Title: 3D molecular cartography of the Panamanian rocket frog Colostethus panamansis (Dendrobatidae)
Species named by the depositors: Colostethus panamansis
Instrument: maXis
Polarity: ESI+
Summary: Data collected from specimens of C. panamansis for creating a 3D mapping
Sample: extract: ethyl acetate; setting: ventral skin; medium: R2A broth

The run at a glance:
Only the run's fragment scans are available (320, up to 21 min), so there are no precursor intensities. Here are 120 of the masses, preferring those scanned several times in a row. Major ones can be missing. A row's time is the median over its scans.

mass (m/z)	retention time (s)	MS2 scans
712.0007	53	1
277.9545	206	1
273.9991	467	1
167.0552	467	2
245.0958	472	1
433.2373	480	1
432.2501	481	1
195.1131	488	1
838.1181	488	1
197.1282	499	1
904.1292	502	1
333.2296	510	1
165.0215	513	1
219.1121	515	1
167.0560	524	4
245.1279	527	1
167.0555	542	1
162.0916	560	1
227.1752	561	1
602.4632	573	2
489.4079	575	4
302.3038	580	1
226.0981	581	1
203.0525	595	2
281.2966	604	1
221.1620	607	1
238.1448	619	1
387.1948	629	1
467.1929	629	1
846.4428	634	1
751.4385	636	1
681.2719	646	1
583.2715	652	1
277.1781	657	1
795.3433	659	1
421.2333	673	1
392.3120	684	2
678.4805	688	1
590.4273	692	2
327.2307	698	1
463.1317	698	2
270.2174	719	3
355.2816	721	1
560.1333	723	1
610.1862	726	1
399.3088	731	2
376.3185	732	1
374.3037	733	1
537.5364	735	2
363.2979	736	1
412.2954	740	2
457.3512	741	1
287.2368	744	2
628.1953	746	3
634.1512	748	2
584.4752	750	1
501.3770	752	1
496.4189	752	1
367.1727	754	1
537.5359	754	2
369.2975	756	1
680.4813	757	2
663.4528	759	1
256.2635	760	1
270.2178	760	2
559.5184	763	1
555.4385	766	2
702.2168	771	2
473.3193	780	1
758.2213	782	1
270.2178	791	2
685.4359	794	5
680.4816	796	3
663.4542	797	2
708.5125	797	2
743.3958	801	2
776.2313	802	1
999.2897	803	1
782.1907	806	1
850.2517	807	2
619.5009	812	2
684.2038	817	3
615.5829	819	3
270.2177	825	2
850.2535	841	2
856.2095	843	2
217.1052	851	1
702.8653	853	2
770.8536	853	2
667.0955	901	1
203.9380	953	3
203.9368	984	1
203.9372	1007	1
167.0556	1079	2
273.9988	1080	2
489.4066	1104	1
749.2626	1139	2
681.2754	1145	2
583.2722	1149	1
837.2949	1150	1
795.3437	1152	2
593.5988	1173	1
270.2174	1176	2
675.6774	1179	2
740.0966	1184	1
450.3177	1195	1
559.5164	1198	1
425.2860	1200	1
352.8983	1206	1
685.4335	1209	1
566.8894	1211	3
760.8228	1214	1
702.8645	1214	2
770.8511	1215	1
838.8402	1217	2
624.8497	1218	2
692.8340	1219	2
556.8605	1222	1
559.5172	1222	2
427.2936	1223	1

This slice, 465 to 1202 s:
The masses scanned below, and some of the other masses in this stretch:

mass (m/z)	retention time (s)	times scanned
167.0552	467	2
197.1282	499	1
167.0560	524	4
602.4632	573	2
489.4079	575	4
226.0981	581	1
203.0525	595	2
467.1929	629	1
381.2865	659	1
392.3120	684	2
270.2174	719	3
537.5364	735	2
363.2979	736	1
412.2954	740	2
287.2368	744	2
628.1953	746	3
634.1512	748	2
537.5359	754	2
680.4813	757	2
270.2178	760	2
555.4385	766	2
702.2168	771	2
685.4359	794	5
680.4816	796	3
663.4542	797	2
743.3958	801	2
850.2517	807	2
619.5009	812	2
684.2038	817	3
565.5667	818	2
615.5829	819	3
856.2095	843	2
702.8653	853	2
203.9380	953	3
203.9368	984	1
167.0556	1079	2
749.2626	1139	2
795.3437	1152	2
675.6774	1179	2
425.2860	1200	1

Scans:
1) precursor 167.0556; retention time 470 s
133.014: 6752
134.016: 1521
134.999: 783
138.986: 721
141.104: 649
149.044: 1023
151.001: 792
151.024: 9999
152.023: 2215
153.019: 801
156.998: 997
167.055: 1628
Likely formula C5H10O6 ([M+H]+, ion C5H11O6+). A better scan would help confirm this.

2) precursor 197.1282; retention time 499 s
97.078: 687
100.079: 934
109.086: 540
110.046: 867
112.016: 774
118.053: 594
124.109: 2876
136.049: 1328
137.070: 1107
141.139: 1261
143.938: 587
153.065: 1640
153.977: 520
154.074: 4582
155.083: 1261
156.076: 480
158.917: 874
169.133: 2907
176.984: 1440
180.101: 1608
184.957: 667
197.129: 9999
Assigned product ions: 180.101 C10H14NO2+, 169.133 C9H17N2O+, 153.065 C7H9N2O2+, 141.139 C8H17N2+. Ion formula probably C10H17N2O2+.

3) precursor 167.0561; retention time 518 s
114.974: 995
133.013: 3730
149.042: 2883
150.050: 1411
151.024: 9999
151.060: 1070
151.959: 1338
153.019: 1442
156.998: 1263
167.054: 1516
Likely formula C5H10O6 ([M+H]+, ion C5H11O6+). A better scan would help confirm this.

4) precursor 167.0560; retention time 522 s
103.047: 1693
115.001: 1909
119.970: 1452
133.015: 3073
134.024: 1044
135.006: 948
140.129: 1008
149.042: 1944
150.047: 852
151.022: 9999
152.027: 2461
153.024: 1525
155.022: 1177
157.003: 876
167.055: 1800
Likely formula C5H10O6 ([M+H]+, ion C5H11O6+). A better scan would help confirm this.

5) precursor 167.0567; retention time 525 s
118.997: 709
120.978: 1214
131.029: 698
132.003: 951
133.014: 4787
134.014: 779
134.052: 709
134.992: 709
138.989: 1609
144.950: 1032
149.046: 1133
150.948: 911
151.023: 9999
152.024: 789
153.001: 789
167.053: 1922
Ion formula probably C5H11O6+. A better scan would help confirm this.
Ranked candidates for C5H10O6 [M+H]+: Xylonic acid, O=C(O)C(O)C(O)C(O)CO: 25%; Xylan,Birch, OC1OC(O)C(O)C(O)C1O: 3%; not listed: 72%

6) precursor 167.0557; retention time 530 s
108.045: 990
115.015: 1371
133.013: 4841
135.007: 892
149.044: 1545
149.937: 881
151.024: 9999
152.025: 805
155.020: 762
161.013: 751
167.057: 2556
Ion formula probably C5H11O6+. A better scan would help confirm this.
Ranked candidates for C5H10O6 [M+H]+: Xylonic acid, O=C(O)C(O)C(O)C(O)CO: 25%; Xylan,Birch, OC1OC(O)C(O)C(O)C1O: 3%; not listed: 72%

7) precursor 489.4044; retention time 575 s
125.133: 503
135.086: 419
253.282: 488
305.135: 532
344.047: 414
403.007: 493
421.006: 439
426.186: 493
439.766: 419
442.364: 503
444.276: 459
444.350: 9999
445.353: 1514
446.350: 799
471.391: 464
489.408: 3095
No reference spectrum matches. Tentative formulas, best first: C30H53N2O3+ 0.86. The first would be C30H52N2O3 as [M+H]+. Under C30H53N2O3+: peaks explained: 444.350 C28H46NO3+, 442.364 C29H48NO2+, 125.133 C9H17+.

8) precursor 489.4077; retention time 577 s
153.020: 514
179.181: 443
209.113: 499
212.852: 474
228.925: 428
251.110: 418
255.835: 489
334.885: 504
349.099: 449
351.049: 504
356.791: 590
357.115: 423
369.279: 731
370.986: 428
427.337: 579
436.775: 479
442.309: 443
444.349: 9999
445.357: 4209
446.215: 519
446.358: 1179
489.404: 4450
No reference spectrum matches. Tentative formulas, best first: C30H53N2O3+ 0.09. Neutral losses: C2H7N to 444.349.

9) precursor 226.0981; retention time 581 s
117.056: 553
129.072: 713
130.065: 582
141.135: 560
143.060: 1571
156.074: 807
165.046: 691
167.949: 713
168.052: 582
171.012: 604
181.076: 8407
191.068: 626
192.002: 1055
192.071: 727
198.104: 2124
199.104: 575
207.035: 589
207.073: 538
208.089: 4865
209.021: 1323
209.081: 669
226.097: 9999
Fragment formulas: 208.089 C13H10N3+, 198.104 C12H12N3+, 181.076 C12H9N2+. Ion formula probably C13H12N3O+.

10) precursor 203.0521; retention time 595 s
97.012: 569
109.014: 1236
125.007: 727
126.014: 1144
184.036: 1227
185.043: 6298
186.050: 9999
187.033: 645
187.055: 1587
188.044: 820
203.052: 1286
Assigned ions: 185.043 C12H9S+, 125.007 C6H5OS+, 97.012 C5H5S+. Tentatively Diphenylsulfoxide, [O-][S+](c1ccccc1)c1ccccc1 (C12H10OS, [M+H]+). Likely class: Benzene and substituted derivatives.
Ranked candidates for C12H10OS [M+H]+: Diphenylsulfoxide, [O-][S+](c1ccccc1)c1ccccc1: 67%; not listed: 33%

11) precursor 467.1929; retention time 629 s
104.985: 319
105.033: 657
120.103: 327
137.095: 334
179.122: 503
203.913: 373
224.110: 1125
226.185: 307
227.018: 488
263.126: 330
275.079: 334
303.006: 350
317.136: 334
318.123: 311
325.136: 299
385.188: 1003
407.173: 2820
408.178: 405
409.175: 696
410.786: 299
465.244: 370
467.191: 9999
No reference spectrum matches. No formula scored well. Neutral losses: C2H4O2 to 407.173. By mass alone: 120.103 C5H14NO2+.

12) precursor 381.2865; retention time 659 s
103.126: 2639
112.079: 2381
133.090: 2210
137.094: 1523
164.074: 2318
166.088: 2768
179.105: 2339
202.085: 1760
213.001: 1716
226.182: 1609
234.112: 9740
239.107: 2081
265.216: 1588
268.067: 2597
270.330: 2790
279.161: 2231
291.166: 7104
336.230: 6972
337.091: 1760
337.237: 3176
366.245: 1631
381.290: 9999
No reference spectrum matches. No formula scored well. Neutral losses: C2H7N to 336.230.

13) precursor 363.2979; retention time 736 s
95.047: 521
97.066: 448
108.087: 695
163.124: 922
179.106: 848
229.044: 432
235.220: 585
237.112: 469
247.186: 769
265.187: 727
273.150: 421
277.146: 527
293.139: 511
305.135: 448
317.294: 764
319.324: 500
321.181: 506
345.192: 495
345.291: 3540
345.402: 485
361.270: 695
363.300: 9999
Ion formula probably C22H39N2O2+. A better scan would help confirm this.

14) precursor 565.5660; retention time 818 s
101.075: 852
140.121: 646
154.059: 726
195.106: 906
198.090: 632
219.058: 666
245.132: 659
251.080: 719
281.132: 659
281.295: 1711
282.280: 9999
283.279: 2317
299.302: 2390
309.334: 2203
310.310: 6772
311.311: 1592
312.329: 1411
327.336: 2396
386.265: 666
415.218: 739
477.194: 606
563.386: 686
[M+H]+ of C36H72N2O2; a weak lead is N-[2-(hexadecanoylamino)ethyl]octadecanamide, CCCCCCCCCCCCCCCCCC(=O)NCCNC(=O)CCCCCCCCCCCCCCC or something close to it. A better scan would help confirm this.

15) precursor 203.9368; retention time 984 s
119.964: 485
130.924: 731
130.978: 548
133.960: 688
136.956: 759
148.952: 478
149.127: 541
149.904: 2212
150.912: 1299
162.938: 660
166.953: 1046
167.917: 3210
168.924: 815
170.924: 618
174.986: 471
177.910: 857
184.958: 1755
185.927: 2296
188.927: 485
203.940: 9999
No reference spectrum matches. No formula scored well. Neutral losses: H2O to 185.927, 2 H2O to 167.917, 3 H2O to 149.904.

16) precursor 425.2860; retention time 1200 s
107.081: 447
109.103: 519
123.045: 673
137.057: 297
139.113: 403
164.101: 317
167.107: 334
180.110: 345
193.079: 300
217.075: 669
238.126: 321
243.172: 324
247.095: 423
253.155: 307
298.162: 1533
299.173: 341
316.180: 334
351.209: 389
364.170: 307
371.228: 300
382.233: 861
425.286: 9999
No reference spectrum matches. No formula scored well. By mass alone: 139.113 C9H15O+, 109.103 C8H13+.

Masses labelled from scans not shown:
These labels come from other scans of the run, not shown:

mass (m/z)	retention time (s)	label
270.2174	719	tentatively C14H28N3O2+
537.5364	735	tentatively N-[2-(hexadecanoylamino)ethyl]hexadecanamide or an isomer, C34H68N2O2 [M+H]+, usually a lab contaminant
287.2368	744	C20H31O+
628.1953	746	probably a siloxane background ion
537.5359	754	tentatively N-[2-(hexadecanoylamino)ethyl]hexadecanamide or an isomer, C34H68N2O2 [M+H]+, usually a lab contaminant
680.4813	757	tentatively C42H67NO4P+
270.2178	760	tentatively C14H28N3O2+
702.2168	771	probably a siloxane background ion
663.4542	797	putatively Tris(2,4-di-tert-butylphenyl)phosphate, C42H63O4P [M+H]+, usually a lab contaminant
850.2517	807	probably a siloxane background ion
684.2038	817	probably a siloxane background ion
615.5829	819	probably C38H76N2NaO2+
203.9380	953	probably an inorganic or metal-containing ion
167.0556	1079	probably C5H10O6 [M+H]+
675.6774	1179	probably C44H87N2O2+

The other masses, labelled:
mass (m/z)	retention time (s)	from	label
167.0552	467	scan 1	probably C5H10O6 [M+H]+
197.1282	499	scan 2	tentatively C10H17N2O2+
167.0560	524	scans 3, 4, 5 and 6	probably C5H10O6 [M+H]+
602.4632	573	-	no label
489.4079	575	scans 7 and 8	no label
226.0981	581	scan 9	tentatively C13H12N3O+
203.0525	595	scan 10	tentatively Diphenylsulfoxide, C12H10OS [M+H]+, usually a lab contaminant
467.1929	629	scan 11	no label
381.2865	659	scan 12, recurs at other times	no label (perhaps background, or a peak's tail)
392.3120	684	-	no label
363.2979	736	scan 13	tentatively C22H39N2O2+
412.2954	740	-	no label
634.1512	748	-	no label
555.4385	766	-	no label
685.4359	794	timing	probably [M+Na]+ of the molecule that gives 663.4542 (putatively Tris(2,4-di-tert-butylphenyl)phosphate), usually a lab contaminant
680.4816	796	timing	probably [M+NH4]+ of the molecule that gives 663.4542 (putatively Tris(2,4-di-tert-butylphenyl)phosphate), usually a lab contaminant
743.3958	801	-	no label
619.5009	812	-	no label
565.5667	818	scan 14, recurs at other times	tentatively N-[2-(hexadecanoylamino)ethyl]octadecanamide or an isomer, C36H72N2O2 [M+H]+, usually a lab contaminant (perhaps background, or a peak's tail)
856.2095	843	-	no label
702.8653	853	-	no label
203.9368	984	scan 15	no label
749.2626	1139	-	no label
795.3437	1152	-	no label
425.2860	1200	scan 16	no label

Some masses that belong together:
- At 797 s, 3 masses probably come from one molecule, putatively Tris(2,4-di-tert-butylphenyl)phosphate (C42H63O4P), usually a lab contaminant: 663.4542 [M+H]+, 685.4359 [M+Na]+ and 680.4816 [M+NH4]+.